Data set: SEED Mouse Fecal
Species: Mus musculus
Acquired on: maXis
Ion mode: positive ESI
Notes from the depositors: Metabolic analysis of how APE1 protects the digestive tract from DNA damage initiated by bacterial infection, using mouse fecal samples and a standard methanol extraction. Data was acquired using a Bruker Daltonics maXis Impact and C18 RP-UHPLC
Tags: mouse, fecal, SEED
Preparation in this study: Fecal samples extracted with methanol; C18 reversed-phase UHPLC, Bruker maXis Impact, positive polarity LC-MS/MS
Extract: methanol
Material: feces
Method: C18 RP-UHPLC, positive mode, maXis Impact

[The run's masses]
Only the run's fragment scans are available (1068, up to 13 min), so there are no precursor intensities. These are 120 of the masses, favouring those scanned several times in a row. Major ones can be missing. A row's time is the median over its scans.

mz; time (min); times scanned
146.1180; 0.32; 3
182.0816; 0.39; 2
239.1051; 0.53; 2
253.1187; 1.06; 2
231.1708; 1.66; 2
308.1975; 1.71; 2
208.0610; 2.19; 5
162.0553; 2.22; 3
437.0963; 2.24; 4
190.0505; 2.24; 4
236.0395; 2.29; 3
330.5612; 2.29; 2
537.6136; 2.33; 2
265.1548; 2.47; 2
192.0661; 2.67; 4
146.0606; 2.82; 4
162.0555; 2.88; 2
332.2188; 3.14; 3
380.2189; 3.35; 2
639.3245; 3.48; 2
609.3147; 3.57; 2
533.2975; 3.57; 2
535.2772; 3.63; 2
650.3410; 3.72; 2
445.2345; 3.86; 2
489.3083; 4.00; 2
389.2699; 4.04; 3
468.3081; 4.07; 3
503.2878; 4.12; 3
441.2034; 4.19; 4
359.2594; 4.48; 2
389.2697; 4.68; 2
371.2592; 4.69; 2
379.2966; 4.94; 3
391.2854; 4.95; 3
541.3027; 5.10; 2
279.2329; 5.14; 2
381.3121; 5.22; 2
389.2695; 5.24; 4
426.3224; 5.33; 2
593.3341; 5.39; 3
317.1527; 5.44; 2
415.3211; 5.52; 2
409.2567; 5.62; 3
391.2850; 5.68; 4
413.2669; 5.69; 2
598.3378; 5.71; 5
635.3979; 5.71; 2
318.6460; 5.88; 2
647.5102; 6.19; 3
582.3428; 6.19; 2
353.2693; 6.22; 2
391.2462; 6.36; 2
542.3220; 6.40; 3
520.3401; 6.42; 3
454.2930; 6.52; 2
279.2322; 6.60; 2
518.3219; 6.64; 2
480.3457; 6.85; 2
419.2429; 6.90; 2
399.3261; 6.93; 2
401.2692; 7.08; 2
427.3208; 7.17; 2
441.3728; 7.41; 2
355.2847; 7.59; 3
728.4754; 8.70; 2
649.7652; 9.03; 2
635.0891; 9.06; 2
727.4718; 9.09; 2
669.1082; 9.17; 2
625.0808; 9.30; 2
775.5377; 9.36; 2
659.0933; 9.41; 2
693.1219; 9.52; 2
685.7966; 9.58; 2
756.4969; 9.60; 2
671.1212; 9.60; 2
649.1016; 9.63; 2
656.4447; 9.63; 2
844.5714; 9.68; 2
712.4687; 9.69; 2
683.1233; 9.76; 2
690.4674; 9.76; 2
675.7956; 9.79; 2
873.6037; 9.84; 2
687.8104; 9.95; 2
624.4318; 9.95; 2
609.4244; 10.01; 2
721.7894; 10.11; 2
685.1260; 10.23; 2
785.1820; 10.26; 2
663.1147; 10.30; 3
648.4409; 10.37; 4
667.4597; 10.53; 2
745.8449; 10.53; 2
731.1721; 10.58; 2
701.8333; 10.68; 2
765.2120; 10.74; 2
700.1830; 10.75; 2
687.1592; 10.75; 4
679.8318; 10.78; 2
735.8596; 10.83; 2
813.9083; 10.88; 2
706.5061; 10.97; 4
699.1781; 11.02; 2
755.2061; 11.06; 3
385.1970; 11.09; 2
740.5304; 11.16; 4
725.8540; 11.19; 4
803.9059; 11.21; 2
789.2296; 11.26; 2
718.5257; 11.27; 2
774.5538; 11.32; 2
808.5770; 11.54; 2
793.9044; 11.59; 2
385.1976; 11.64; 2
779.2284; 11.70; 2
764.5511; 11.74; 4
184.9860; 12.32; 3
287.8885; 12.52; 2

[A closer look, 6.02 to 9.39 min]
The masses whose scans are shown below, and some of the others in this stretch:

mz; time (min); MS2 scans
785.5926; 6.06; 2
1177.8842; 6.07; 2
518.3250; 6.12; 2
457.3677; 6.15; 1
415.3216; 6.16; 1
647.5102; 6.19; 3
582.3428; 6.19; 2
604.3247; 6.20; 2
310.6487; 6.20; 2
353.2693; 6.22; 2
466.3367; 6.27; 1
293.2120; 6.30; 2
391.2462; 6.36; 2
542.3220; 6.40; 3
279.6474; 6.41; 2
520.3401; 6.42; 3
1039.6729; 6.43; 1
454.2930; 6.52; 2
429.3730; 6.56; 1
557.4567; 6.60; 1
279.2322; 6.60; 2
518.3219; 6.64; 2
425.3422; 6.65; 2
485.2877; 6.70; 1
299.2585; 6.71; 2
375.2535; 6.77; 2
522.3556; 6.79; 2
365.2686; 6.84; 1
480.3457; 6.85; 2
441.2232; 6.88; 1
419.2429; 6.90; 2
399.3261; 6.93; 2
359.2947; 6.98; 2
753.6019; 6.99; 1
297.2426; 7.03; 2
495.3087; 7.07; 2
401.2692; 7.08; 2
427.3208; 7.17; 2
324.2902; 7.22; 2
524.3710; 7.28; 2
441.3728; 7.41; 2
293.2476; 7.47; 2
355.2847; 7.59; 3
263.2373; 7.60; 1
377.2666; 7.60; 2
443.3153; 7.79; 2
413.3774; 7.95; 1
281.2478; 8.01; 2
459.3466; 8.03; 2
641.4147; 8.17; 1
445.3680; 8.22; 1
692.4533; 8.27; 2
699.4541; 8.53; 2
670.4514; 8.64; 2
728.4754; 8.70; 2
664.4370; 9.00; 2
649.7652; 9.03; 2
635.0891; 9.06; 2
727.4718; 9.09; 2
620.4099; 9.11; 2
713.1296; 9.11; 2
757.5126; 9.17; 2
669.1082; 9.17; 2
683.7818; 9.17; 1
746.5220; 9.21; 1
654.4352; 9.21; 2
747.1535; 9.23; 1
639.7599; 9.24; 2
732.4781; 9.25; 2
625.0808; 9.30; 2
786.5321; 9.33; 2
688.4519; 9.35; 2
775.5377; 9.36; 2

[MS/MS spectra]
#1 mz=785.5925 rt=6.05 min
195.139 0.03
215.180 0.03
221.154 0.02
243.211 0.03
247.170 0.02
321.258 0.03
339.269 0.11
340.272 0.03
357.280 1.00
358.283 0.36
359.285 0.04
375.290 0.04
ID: Composition C48H81O8+; not identified further. Estimated probability 1.00. Likely class: Steroids and steroid derivatives.
Peaks: 375.290 C24H39O3+; 357.280 C24H37O2+; 339.269 C24H35O+

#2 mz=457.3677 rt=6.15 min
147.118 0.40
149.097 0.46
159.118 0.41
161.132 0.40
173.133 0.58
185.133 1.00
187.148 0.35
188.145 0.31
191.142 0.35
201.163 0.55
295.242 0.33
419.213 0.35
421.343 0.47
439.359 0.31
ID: Composition C30H49O3+; not identified further. Estimated probability 1.00.
Peaks: 439.359 C30H47O2+ (loss of H2O); 295.242 C22H31+ (loss of C8H18O3); 187.148 C14H19+; 185.133 C14H17+; 173.133 C13H17+; 159.118 C12H15+; 149.097 C10H13O+; 147.118 C11H15+

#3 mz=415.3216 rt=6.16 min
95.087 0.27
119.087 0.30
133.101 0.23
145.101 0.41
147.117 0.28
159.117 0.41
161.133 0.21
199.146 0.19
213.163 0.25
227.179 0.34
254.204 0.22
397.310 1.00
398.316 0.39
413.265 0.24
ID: Composition C27H43O3+; not identified further. Estimated probability 1.00. Likely class: Steroids and steroid derivatives.
Peaks: 397.310 C27H41O2+ (loss of H2O); 254.204 C19H26+•; 227.179 C17H23+ (loss of C10H20O3); 161.133 C12H17+; 159.117 C12H15+; 147.117 C11H15+; 145.101 C11H13+; 133.101 C10H13+; 119.087 C9H11+; 95.087 C7H11+

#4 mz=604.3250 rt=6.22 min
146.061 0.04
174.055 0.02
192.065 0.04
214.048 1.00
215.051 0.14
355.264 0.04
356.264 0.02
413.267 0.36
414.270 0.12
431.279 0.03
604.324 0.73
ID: Best ion formula, uncertain: C34H47NNaO7+. Estimated probability 0.64.
Peaks: 604.324 C34H47NNaO7+ (precursor); 413.267 C24H38NaO4+ (loss of C10H9NO3); 214.048 C10H9NNaO3+; 192.065 C8H11NNaO3+
Ranked candidates for C34H47NO7 [M+Na]+: 0.23 CC(CCC(=O)O)C1CCC2C3C(O)CC4CC(OC(=O)CC5C(=O)Nc6ccccc65)CCC4(C)C3CC(O)C12C (in silico); 0.77 not listed

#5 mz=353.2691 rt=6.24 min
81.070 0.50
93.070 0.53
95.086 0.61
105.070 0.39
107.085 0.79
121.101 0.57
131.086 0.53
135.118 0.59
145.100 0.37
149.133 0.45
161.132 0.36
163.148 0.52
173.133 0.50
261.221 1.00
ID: C21H37O4+; most likely C21H36O4 as [M+H]+. No structure assigned. Estimated probability 0.95. Likely class: Fatty Acyls.
Peaks: 261.221 C18H29O+ (loss of C3H8O3); 173.133 C13H17+; 163.148 C12H19+ (loss of C9H18O4); 161.132 C12H17+ (loss of C9H20O4); 149.133 C11H17+; 135.118 C10H15+; 131.086 C10H11+; 121.101 C9H13+; 107.085 C8H11+; 105.070 C8H9+; 95.086 C7H11+; 93.070 C7H9+; 81.070 C6H9+

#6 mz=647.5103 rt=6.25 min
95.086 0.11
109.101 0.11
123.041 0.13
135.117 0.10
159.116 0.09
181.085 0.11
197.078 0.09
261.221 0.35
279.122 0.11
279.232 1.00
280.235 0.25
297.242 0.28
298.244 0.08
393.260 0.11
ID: Best ion formula, uncertain: C36H71O9+. A better scan would help confirm this.

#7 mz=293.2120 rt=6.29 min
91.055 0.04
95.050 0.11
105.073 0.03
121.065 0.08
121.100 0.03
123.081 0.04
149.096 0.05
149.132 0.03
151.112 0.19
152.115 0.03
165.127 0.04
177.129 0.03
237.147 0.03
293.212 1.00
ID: Composition C18H29O3+; not identified further. Estimated probability 1.00.
Peaks: 293.212 C18H29O3+ (precursor); 177.129 C12H17O+ (loss of C6H12O2); 151.112 C10H15O+ (loss of C8H14O2); 149.132 C11H17+ (loss of C7H12O3); 149.096 C10H13O+ (loss of C8H16O2); 123.081 C8H11O+ (loss of C10H18O2); 121.065 C8H9O+ (loss of C10H20O2); 95.050 C6H7O+ (loss of C12H22O2); 91.055 C7H7+

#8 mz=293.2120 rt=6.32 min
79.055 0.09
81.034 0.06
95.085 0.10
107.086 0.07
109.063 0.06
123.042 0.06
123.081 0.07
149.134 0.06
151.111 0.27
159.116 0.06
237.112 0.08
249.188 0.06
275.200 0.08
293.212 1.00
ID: Composition C18H29O3+; not identified further.

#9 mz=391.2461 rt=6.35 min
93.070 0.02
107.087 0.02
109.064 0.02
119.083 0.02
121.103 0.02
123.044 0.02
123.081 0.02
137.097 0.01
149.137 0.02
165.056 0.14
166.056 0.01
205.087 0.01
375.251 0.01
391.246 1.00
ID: Best ion formula, uncertain: C21H36NaO5+. Estimated probability 0.79.
Peaks: 391.246 C21H36NaO5+ (precursor); 205.087 C12H13O3+; 165.056 C9H9O3+; 137.097 C9H13O+; 123.081 C8H11O+; 123.044 C7H7O2+; 109.064 C5H10NaO+; 93.070 C7H9+

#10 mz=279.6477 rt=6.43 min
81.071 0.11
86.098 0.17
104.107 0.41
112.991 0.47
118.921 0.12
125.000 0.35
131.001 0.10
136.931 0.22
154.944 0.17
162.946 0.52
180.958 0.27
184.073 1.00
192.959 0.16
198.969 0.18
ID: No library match. Formula: undetermined.

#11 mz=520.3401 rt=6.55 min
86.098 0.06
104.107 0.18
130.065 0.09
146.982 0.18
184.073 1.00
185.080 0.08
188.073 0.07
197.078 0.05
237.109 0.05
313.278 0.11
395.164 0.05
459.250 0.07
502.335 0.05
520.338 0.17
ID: Tentatively the lipid LPC 18:2 (C26H50NO7P, [M+H]+). A better scan would help confirm this. Estimated probability 0.56.
Peaks: 520.338 C26H51NO7P+ (precursor); 184.073 C5H15NO4P+; 104.107 C5H14NO+; 86.098 C5H12N+

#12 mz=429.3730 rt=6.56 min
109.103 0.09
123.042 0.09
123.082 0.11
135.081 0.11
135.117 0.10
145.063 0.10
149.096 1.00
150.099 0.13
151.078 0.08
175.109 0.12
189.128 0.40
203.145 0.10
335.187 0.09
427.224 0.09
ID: Composition C29H49O2+; not identified further. Estimated probability 0.96.
Peaks: 189.128 C13H17O+; 149.096 C10H13O+; 135.117 C10H15+; 135.081 C9H11O+

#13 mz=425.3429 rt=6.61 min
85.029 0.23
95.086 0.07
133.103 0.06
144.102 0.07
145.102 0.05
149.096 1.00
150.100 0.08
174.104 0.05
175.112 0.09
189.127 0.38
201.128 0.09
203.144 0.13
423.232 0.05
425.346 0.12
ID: [M+H]+ of C29H44O2; a weak lead is alpha-Tocotrienol, CC(C)=CCCC(C)=CCCC(C)=CCCC1(C)CCc2c(C)c(O)c(C)c(C)c2O1 or something close to it. Estimated probability 0.51. Likely class: Prenol lipids.
Peaks: 425.346 C29H45O2+ (precursor); 203.144 C14H19O+; 201.128 C14H17O+; 189.127 C13H17O+; 175.112 C12H15O+; 149.096 C10H13O+; 145.102 C11H13+; 95.086 C7H11+; 85.029 C4H5O2+
Ranked candidates for C29H44O2 [M+H]+: 0.42 alpha-Tocotrienol, CC(C)=CCCC(C)=CCCC(C)=CCCC1(C)CCc2c(C)c(O)c(C)c(C)c2O1; 0.10 CC(=CCCC(C)=CCCC(C)=CCCC1(C)CCc2c(C)cc(C)c(C)c2O1)CO (in silico); 0.48 not listed

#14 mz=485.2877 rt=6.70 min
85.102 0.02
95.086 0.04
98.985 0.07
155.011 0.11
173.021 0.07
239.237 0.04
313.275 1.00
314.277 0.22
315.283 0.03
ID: [M+H]+ of LPG 16:0, C22H45O9P; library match, given at the level the spectrum supports. (lysophosphatidylglycerol).
Peaks: 313.275 C19H37O3+ (loss of C3H9O6P); 239.237 C16H31O+; 173.021 C3H10O6P+; 155.011 C3H8O5P+

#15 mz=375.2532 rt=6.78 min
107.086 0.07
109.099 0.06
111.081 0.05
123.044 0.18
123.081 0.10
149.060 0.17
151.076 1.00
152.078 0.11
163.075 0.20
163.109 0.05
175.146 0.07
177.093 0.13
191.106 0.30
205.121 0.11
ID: [M+H]+ of C23H34O4; best candidate, uncertain: CC(=CCCC1(C)CCc2cc(O)c(C)c(C)c2O1)CCCC(C)C(=O)O. Estimated probability 0.56.
Peaks: 177.093 C11H13O2+ (loss of C12H22O2); 163.075 C10H11O2+; 151.076 C9H11O2+; 149.060 C9H9O2+; 123.081 C8H11O+; 123.044 C7H7O2+; 111.081 C7H11O+; 107.086 C8H11+
Ranked candidates for C23H34O4 [M+H]+: 0.56 CC(=CCCC1(C)CCc2cc(O)c(C)c(C)c2O1)CCCC(C)C(=O)O; 0.44 not listed

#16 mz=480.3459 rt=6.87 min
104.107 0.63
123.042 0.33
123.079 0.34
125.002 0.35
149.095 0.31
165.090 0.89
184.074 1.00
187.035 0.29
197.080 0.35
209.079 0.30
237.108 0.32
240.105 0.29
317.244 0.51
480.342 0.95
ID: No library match. Formula: undetermined. Fragments with one fitting formula: 104.107 C5H14NO+.

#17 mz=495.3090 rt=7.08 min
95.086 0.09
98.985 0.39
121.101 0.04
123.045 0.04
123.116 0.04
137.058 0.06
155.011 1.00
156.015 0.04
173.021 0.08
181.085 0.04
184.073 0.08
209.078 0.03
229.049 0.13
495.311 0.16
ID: Tentatively the lipid LPG O-18:2 (C24H47O8P, [M+H]+). Estimated probability 0.57.
Peaks: 495.311 C24H48O8P+ (precursor); 229.049 C6H14O7P+; 173.021 C3H10O6P+; 155.011 C3H8O5P+; 98.985 H4O4P+; 95.086 C7H11+

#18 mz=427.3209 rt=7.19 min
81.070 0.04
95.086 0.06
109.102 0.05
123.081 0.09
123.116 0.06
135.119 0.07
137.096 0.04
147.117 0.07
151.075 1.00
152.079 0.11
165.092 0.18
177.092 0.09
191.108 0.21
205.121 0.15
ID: Best ion formula, uncertain: C28H43O3+. Estimated probability 0.82. Likely class: Prenol lipids.
Peaks: 191.108 C12H15O2+; 177.092 C11H13O2+; 165.092 C10H13O2+; 151.075 C9H11O2+; 147.117 C11H15+; 137.096 C9H13O+; 123.116 C9H15+; 123.081 C8H11O+; 109.102 C8H13+; 95.086 C7H11+; 81.070 C6H9+
Ranked candidates for C28H42O3 [M+H]+: 0.29 13'-Hydroxy-gamma-tocotrienol, CC(=CCCC(C)=CCCC(C)=CCCC1(C)CCc2cc(O)c(C)c(C)c2O1)CO; 0.71 not listed

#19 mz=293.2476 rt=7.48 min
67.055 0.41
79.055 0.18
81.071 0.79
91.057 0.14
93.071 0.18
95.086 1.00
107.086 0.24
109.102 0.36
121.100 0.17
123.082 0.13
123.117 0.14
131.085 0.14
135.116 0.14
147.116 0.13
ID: Composition C19H33O2+; not identified further. A better scan would help confirm this. Estimated probability 0.97.
Peaks: 131.085 C10H11+; 123.117 C9H15+ (loss of C10H18O2); 109.102 C8H13+ (loss of C11H20O2); 107.086 C8H11+ (loss of C11H22O2); 95.086 C7H11+ (loss of C12H22O2); 81.071 C6H9+; 79.055 C6H7+; 67.055 C5H7+

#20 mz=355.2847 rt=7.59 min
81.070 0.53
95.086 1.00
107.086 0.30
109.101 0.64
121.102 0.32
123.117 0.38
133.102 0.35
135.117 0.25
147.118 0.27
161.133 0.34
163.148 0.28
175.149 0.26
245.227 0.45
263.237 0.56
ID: C21H39O4+; most likely C21H38O4 as [M+H]+. No structure assigned. Estimated probability 0.95.
Peaks: 263.237 C18H31O+ (loss of C3H8O3); 245.227 C18H29+; 175.149 C13H19+; 163.148 C12H19+ (loss of C9H20O4); 161.133 C12H17+; 147.118 C11H15+; 135.117 C10H15+; 133.102 C10H13+; 123.117 C9H15+; 121.102 C9H13+; 109.101 C8H13+; 107.086 C8H11+; 95.086 C7H11+; 81.070 C6H9+

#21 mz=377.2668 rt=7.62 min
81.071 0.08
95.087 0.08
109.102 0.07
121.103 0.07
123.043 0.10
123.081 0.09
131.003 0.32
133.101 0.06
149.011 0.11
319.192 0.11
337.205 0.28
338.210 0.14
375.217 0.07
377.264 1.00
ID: Appears at about the same time as scan 20, and the two masses fit one molecule, C21H38O4, as [M+H]+ there and [M+Na]+ here. Going by this scan only: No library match. Formula: undetermined. Fragments with one fitting formula: 133.101 C10H13+, 109.102 C8H13+, 81.071 C6H9+.

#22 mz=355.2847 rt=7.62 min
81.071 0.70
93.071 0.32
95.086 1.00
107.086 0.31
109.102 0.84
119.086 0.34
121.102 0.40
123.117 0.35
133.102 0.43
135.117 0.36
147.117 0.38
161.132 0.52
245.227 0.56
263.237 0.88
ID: C21H39O4+; most likely C21H38O4 as [M+H]+. No structure assigned. Estimated probability 0.95.
Peaks: 263.237 C18H31O+ (loss of C3H8O3); 245.227 C18H29+; 147.117 C11H15+; 135.117 C10H15+; 133.102 C10H13+; 123.117 C9H15+; 121.102 C9H13+; 119.086 C9H11+; 109.102 C8H13+; 107.086 C8H11+; 95.086 C7H11+; 93.071 C7H9+; 81.071 C6H9+

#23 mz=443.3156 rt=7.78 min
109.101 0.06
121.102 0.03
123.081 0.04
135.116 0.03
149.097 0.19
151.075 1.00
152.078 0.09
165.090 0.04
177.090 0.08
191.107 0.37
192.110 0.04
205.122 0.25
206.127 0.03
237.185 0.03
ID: [M+H]+ of C28H42O4; a weak lead is CC(=CCCC1(C)CCc2c(C)c(O)cc(C)c2O1)CCC=C(C)CCCC(C)C(=O)O or something close to it. Estimated probability 0.52. Likely class: Prenol lipids.
Peaks: 205.122 C13H17O2+; 191.107 C12H15O2+; 151.075 C9H11O2+; 149.097 C10H13O+; 123.081 C8H11O+; 109.101 C8H13+
Ranked candidates for C28H42O4 [M+H]+: 0.08 CC(=CCCC1(C)CCc2c(C)c(O)cc(C)c2O1)CCC=C(C)CCCC(C)C(=O)O; 0.08 COc1cc(C)c2c(c1)CCC(C)(CCC=C(C)CCC=C(C)CCCC(C)C(=O)O)O2; 0.07 CC(=CCCC1(C)CCc2cc(O)c(C)c(C)c2O1)CCC=C(C)CCCC(C)C(=O)O (in silico); 0.04 COC(=O)C(C)CCCC(C)=CCCC(C)=CCCC1(C)CCc2cc(O)cc(C)c2O1; 0.73 not listed

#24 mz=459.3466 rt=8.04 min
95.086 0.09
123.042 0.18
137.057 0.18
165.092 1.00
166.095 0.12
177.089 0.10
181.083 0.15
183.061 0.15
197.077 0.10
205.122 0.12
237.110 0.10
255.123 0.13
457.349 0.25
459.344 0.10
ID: Best ion formula, uncertain: C29H47O4+.

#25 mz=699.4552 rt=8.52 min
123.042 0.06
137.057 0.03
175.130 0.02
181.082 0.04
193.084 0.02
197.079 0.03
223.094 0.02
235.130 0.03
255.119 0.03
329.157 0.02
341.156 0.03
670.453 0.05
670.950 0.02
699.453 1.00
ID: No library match. Formula: undetermined.

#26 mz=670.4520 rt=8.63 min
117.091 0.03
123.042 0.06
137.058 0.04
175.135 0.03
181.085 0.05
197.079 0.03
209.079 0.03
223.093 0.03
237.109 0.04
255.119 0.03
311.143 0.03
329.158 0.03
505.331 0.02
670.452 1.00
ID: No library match. Formula: undetermined.

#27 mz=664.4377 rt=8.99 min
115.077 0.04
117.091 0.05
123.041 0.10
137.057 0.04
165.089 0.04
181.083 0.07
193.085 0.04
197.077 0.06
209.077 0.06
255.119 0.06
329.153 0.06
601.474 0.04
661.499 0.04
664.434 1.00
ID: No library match. Formula: undetermined.

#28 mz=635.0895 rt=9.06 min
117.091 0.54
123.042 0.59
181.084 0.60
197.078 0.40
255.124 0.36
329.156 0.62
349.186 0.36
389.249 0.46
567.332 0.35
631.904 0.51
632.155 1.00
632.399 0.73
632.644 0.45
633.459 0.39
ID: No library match. Formula: undetermined.

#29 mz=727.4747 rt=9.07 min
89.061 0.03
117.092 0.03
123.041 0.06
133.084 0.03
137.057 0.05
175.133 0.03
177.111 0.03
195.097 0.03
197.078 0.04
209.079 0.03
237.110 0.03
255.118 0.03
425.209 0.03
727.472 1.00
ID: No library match. Formula: undetermined. Fragments with one fitting formula: 117.092 C6H13O2+, 89.061 C4H9O2+.

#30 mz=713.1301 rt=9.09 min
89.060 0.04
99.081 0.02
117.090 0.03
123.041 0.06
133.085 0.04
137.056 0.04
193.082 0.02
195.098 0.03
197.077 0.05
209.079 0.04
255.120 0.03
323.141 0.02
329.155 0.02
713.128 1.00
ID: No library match. Formula: undetermined. Fragments with one fitting formula: 99.081 C6H11O+, 89.060 C4H9O2+.

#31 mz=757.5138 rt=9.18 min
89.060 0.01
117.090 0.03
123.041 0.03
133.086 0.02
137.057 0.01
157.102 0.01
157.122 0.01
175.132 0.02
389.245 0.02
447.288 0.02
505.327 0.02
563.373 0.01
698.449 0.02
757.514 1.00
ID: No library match. Formula: undetermined. Fragments with one fitting formula: 157.102 C12H13+, 89.060 C4H9O2+.

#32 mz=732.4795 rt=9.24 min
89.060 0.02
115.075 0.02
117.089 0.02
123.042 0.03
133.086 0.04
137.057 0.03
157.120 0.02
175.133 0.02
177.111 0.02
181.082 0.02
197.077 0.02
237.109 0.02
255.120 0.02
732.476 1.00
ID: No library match. Formula: undetermined. Fragments with one fitting formula: 89.060 C4H9O2+.

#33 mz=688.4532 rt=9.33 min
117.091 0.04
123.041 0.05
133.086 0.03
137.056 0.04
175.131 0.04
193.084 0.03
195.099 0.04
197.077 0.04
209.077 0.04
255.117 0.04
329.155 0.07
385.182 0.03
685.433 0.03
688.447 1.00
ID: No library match. Formula: undetermined.

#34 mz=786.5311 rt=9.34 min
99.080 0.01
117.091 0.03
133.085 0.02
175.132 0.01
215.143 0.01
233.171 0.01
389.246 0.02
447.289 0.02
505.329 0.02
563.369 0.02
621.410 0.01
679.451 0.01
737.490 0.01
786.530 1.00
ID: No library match. Formula: undetermined.

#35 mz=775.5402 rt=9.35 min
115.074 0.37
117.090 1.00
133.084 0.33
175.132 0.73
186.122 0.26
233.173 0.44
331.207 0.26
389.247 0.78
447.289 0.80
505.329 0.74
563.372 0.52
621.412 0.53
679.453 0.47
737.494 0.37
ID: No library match. Formula: undetermined.

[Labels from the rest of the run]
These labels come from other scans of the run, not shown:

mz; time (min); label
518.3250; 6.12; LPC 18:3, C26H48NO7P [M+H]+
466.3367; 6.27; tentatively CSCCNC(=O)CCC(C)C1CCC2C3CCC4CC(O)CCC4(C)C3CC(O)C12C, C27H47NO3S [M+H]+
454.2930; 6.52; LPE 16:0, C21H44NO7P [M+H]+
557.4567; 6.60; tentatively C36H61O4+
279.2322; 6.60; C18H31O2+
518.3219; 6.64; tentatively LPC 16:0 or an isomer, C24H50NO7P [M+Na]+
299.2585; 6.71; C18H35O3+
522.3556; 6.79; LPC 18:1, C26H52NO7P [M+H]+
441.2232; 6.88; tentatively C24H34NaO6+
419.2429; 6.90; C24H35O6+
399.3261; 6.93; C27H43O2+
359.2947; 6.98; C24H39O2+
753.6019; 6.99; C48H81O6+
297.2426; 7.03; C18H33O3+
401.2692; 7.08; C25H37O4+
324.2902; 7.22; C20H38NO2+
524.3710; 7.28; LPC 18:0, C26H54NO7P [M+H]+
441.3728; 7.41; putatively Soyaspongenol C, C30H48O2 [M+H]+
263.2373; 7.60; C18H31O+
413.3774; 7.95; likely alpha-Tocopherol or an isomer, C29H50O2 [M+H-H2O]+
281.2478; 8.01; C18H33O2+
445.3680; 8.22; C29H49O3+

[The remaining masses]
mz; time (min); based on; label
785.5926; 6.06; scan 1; C48H81O8+
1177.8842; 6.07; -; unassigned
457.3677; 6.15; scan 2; C30H49O3+
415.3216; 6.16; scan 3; C27H43O3+
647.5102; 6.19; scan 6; tentatively C36H71O9+
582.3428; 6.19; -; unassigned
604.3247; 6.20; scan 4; tentatively C34H47NNaO7+
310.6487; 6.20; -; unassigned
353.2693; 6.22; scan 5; probably C21H36O4 [M+H]+
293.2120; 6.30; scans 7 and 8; C18H29O3+
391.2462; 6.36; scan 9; tentatively C21H36NaO5+
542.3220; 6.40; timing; probably [M+Na]+ of the molecule that gives 520.3401 (tentatively LPC 18:2)
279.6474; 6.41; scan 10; unassigned
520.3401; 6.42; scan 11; tentatively LPC 18:2, C26H50NO7P [M+H]+
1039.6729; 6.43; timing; probably [2M+H]+ of the molecule that gives 520.3401 (tentatively LPC 18:2)
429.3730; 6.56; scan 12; C29H49O2+
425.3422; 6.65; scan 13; tentatively alpha-Tocotrienol or an isomer, C29H44O2 [M+H]+
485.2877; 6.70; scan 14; putatively LPG 16:0, C22H45O9P [M+H]+
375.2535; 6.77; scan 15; tentatively CC(=CCCC1(C)CCc2cc(O)c(C)c(C)c2O1)CCCC(C)C(=O)O, C23H34O4 [M+H]+
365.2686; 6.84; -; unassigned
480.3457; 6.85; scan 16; unassigned
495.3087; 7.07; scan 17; tentatively LPG O-18:2, C24H47O8P [M+H]+
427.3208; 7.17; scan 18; tentatively C28H43O3+
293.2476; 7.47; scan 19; probably C19H33O2+
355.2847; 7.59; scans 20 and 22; probably C21H38O4 [M+H]+
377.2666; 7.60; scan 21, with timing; probably [M+Na]+ of the molecule that gives 355.2847 (C21H38O4)
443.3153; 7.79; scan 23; tentatively CC(=CCCC1(C)CCc2c(C)c(O)cc(C)c2O1)CCC=C(C)CCCC(C)C(=O)O or an isomer, C28H42O4 [M+H]+
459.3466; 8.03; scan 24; tentatively C29H47O4+
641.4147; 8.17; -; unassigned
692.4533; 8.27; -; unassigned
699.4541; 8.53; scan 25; unassigned
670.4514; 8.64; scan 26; unassigned
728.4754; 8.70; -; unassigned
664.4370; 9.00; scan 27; unassigned
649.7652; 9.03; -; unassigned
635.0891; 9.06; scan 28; unassigned
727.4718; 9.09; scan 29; unassigned
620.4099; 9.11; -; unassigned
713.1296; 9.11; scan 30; unassigned
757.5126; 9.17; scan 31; unassigned
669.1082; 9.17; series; likely a PEG-type polymer or detergent, in a series 44.026 Da apart in neutral mass
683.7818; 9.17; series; likely a PEG-type polymer or detergent, in a series 44.026 Da apart in neutral mass
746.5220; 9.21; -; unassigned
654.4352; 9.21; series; likely a PEG-type polymer or detergent, in a series 44.026 Da apart in neutral mass
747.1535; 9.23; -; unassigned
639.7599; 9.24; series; likely a PEG-type polymer or detergent, in a series 44.026 Da apart in neutral mass
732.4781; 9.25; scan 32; unassigned
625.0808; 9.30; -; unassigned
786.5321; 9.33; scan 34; unassigned
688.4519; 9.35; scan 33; unassigned
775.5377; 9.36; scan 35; unassigned

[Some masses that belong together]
- At 6.42 min, 3 masses probably come from one molecule, tentatively LPC 18:2 (C26H50NO7P): 520.3401 [M+H]+, 542.3220 [M+Na]+ and 1039.6729 [2M+H]+.
- At 7.59 min, 2 masses probably come from one molecule, C21H38O4: 355.2847 [M+H]+ and 377.2666 [M+Na]+.